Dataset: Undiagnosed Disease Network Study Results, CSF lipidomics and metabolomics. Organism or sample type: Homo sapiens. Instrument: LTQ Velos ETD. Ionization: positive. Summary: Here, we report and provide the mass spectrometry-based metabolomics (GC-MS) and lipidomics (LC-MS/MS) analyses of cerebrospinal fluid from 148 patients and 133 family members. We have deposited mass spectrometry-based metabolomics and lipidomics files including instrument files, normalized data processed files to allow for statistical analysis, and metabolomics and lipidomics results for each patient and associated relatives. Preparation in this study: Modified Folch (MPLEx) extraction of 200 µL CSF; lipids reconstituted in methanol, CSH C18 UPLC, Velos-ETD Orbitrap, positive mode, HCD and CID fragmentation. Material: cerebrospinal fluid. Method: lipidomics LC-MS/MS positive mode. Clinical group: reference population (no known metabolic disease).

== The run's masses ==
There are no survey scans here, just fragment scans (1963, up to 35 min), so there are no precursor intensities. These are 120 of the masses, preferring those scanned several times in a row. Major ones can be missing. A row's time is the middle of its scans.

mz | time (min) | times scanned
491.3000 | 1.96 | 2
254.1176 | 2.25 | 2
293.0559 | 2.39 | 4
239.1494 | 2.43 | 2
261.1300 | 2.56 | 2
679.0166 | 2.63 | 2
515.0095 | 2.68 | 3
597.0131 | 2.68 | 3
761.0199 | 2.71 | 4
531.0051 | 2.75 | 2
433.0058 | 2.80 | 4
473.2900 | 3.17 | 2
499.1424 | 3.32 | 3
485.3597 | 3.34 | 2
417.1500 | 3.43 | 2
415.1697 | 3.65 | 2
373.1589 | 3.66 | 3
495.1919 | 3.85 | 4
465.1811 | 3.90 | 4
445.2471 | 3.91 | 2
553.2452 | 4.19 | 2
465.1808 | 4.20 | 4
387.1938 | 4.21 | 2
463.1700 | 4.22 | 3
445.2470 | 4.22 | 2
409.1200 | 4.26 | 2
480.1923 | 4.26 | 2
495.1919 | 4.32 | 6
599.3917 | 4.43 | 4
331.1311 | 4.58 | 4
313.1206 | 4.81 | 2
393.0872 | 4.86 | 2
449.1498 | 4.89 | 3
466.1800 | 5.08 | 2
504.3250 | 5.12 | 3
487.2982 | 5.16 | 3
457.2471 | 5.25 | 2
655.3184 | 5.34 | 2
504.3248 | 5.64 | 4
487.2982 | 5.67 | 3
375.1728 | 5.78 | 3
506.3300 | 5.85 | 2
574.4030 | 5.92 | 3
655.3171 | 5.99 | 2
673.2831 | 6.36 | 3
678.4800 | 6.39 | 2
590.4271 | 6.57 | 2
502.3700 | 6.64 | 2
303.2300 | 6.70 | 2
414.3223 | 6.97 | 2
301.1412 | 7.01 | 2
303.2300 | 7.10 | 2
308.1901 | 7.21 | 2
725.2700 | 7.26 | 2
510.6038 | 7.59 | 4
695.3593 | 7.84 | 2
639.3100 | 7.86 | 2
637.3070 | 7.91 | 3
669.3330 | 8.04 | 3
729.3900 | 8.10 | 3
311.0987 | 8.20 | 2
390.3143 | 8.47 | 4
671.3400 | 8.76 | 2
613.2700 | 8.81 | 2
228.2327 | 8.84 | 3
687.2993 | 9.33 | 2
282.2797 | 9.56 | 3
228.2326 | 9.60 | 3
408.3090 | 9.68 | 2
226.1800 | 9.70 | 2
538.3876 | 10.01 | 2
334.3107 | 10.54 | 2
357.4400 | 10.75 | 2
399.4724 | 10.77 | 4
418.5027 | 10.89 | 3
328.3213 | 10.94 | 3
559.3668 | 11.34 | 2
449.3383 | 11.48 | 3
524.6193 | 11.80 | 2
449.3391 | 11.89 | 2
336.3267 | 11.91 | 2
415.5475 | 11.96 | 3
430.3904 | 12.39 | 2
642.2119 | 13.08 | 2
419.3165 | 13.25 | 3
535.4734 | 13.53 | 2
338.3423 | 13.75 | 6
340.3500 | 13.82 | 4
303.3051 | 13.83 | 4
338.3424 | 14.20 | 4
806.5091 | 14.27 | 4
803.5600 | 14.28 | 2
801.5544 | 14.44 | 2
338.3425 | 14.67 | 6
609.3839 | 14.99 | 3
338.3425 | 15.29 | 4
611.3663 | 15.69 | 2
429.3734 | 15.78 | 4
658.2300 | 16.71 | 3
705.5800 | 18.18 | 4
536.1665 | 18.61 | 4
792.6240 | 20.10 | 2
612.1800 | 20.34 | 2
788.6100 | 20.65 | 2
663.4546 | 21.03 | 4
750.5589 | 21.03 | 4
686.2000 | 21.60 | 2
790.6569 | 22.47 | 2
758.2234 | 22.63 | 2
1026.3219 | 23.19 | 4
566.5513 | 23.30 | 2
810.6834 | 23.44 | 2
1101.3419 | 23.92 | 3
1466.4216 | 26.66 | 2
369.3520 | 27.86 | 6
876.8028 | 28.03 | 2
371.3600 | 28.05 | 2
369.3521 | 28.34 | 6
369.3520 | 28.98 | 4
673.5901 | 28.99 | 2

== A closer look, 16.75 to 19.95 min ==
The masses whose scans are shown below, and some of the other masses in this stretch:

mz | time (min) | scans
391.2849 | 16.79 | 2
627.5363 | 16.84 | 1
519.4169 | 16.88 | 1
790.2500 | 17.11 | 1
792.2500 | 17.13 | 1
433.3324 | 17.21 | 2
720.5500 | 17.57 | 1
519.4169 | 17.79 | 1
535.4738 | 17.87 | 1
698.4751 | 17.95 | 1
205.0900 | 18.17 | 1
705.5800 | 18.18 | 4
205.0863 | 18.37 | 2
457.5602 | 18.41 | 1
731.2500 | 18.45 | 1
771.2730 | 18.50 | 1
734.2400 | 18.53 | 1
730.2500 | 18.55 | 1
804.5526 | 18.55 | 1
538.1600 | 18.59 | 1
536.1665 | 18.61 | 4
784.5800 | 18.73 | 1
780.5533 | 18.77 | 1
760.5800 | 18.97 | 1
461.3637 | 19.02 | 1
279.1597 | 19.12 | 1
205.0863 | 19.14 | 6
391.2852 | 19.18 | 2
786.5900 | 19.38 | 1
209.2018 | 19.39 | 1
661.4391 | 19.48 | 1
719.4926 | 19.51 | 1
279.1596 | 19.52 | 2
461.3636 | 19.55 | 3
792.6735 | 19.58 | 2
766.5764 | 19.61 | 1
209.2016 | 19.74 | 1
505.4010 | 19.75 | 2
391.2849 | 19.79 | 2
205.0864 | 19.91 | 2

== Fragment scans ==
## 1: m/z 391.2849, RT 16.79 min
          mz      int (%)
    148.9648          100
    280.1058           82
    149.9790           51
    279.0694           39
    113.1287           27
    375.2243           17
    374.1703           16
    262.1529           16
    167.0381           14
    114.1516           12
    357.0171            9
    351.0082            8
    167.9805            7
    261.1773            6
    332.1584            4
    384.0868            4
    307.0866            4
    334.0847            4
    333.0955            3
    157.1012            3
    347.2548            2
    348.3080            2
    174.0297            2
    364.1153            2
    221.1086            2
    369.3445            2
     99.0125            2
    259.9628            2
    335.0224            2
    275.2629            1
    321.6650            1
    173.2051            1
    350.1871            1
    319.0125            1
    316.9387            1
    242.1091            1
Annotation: Ion formula probably C24H39O4+. Much of the strong signal is not assigned to this ion.

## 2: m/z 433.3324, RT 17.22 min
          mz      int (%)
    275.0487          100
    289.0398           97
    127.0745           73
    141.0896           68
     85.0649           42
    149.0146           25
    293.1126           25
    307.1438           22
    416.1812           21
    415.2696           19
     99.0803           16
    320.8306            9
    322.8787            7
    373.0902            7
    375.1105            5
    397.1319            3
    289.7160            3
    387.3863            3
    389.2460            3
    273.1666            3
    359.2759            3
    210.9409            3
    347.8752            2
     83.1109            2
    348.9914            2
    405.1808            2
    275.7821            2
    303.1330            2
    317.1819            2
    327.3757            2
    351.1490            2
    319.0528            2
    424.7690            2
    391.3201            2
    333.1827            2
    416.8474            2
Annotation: Ion formula probably C27H45O4+. Much of the strong signal is not assigned to this ion.

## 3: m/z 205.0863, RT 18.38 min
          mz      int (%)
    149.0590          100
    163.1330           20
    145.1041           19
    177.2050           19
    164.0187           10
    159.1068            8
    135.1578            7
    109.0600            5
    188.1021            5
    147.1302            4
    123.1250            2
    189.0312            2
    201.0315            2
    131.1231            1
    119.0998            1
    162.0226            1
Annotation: Ion formula probably C12H13O3+. This scan alone may not settle the call.

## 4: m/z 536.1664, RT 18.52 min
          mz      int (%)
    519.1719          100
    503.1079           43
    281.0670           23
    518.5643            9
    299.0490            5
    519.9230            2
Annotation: Reads as siloxane background ion. This scan alone may not settle the call.

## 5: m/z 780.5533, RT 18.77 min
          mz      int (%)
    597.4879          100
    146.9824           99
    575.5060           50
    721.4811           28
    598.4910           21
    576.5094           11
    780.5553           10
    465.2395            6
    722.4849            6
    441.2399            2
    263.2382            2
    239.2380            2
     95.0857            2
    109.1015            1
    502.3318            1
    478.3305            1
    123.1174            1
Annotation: Likely formula C42H80NO8P ([M+Na]+, ion C42H80NNaO8P+). Class: Glycerophospholipids.
Peak assignments:
- m/z 780.5553 C42H80NNaO8P+ (precursor)
- m/z 721.4811 C39H71NaO8P+ (loss of C3H9N)
- m/z 575.5060 C37H67O4+
- m/z 465.2395 C23H39NaO6P+
- m/z 146.9824 C2H5NaO4P+

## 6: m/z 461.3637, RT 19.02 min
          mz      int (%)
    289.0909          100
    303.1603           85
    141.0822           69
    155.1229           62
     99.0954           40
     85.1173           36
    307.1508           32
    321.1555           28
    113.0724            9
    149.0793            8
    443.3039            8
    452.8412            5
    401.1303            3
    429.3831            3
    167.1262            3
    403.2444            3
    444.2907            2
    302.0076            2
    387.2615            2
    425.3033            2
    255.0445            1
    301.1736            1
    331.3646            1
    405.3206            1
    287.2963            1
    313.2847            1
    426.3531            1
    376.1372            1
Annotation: The ion is C29H49O4+. This scan alone may not settle the call. Much of the strong signal is not assigned to this ion.

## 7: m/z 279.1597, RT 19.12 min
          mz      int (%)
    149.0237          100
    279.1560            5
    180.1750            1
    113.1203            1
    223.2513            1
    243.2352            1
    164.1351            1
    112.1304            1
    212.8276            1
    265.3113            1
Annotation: Likely formula C16H22O4 ([M+H]+, ion C16H23O4+). Class: Benzene and substituted derivatives.
Peak assignments:
- m/z 149.0237 C8H5O3+

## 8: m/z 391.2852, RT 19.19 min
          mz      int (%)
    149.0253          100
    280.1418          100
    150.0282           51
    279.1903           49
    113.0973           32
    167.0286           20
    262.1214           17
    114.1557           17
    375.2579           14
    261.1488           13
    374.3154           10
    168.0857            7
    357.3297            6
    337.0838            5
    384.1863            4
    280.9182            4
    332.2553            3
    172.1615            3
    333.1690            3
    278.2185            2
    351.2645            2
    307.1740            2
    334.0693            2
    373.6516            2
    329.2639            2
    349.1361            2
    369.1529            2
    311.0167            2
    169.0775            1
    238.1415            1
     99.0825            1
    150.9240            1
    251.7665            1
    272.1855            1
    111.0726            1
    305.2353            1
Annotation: Likely formula C24H38O4 ([M+H]+, ion C24H39O4+). Much of the strong signal is not assigned to this ion.

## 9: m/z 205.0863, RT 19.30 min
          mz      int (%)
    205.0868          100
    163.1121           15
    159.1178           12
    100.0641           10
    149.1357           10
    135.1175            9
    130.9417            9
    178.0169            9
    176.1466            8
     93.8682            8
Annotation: Ion formula probably C12H13O3+. This scan alone may not settle the call.

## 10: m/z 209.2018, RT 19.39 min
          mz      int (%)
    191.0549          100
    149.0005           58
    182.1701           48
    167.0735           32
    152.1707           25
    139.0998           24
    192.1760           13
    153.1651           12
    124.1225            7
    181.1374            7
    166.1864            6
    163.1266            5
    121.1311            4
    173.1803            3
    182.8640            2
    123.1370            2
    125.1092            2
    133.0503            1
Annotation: The ion is C13H25N2+. This scan alone may not settle the call. Much of the strong signal is not assigned to this ion.

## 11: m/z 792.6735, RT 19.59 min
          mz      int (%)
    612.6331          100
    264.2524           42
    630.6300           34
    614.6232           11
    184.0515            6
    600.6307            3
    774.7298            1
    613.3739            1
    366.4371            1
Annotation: Ion formula probably C48H90NO7+.
Peak assignments:
- m/z 614.6232 C42H80NO+
- m/z 612.6331 C39H82NO3+

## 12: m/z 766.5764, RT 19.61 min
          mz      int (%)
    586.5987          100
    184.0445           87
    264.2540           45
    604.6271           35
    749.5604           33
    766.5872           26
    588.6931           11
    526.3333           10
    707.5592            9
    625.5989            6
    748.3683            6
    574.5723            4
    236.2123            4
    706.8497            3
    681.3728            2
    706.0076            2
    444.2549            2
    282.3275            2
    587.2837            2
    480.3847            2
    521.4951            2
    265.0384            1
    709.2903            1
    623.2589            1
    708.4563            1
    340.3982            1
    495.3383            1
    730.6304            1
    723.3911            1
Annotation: Ion formula probably C44H81NO7P+. Much of the strong signal is not assigned to this ion.

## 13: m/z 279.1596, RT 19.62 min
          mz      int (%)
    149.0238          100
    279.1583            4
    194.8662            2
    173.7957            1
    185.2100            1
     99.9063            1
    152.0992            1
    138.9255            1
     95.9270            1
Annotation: Likely formula C16H22O4 ([M+H]+, ion C16H23O4+). Class: Benzene and substituted derivatives.
Peak assignments:
- m/z 279.1583 C16H23O4+ (precursor)
- m/z 149.0238 C8H5O3+

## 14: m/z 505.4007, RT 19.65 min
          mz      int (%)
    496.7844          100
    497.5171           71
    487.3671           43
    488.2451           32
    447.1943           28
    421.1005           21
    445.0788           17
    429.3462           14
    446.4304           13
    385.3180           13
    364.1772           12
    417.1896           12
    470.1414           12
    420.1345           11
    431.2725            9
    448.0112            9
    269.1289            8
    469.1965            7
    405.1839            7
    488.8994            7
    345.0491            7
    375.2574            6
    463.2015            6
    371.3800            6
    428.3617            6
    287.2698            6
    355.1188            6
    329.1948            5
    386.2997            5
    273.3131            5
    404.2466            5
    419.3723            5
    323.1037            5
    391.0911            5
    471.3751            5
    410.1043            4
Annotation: Ion formula probably C30H53N2O4+. This scan alone may not settle the call. Much of the strong signal is not assigned to this ion.

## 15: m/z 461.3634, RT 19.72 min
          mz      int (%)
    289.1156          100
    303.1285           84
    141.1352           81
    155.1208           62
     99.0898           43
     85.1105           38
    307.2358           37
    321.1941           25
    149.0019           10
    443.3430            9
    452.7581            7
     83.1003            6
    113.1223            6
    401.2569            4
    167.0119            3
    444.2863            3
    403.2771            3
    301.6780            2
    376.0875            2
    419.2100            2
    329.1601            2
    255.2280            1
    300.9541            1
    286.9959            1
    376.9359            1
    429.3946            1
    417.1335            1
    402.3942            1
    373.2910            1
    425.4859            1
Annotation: Ion formula probably C29H49O4+. This scan alone may not settle the call. Much of the strong signal is not assigned to this ion.

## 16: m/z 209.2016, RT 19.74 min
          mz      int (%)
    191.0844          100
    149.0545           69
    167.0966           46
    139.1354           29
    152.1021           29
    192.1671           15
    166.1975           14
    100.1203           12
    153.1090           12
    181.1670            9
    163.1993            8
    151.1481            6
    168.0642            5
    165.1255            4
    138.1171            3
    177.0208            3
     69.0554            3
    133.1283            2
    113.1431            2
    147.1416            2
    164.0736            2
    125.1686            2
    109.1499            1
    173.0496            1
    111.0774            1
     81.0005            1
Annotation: The ion is C13H25N2+. This scan alone may not settle the call. Much of the strong signal is not assigned to this ion.

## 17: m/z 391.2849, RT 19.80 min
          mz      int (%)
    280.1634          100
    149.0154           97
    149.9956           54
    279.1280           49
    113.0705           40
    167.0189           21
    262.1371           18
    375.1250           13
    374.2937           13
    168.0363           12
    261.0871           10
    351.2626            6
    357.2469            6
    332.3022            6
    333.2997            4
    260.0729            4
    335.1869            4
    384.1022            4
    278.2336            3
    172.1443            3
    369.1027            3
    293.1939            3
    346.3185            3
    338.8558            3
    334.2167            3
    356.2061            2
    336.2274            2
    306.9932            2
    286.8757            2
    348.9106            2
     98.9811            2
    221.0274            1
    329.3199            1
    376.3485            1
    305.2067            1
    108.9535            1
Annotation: Ion formula probably C24H39O4+. This scan alone may not settle the call. Much of the strong signal is not assigned to this ion.

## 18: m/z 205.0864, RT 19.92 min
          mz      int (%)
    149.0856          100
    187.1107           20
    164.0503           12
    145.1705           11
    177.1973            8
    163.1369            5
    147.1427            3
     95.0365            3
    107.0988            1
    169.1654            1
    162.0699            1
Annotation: Ion formula probably C12H13O3+. This scan alone may not settle the call. Much of the strong signal is not assigned to this ion.

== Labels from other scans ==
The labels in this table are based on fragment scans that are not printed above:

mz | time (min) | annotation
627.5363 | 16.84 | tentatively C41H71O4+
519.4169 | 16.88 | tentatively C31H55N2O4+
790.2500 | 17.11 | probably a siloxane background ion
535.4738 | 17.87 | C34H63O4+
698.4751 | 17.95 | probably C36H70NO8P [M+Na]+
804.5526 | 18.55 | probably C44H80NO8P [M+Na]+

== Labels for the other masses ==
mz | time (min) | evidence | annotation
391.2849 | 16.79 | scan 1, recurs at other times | tentatively C24H39O4+ (the spectrum may be mixed) (perhaps background, or a peak's tail)
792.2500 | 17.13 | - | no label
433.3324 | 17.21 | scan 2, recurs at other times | tentatively C27H45O4+ (the spectrum may be mixed) (perhaps background, or a peak's tail)
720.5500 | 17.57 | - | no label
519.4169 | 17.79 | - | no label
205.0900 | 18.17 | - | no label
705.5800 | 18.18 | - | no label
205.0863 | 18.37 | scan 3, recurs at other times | tentatively C12H13O3+ (perhaps background, or a peak's tail)
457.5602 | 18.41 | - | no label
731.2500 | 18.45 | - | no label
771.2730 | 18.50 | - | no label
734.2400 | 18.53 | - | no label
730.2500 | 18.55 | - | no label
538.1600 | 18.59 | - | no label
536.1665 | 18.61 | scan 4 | probably a siloxane background ion
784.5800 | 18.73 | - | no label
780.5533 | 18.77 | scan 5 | probably C42H80NO8P [M+Na]+
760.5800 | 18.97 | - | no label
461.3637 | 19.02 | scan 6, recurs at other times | probably C29H49O4+ (the spectrum may be mixed) (perhaps background, or a peak's tail)
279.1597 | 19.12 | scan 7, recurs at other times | probably C16H22O4 [M+H]+ (perhaps background, or a peak's tail)
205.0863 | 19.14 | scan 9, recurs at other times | tentatively C12H13O3+ (perhaps background, or a peak's tail)
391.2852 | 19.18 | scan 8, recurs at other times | probably C24H38O4 [M+H]+ (the spectrum may be mixed) (perhaps background, or a peak's tail)
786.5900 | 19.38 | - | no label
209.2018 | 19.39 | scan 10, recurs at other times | probably C13H25N2+ (the spectrum may be mixed) (perhaps background, or a peak's tail)
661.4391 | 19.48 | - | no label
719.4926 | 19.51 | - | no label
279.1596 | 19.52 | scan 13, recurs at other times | probably C16H22O4 [M+H]+ (perhaps background, or a peak's tail)
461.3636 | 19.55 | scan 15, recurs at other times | tentatively C29H49O4+ (the spectrum may be mixed) (perhaps background, or a peak's tail)
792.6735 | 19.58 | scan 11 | tentatively C48H90NO7+
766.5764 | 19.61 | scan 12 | tentatively C44H81NO7P+ (the spectrum may be mixed)
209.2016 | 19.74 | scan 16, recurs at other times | probably C13H25N2+ (the spectrum may be mixed) (perhaps background, or a peak's tail)
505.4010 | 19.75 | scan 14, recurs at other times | tentatively C30H53N2O4+ (the spectrum may be mixed) (perhaps background, or a peak's tail)
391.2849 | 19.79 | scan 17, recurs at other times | tentatively C24H39O4+ (the spectrum may be mixed) (perhaps background, or a peak's tail)
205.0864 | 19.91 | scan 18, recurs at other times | tentatively C12H13O3+ (the spectrum may be mixed) (perhaps background, or a peak's tail)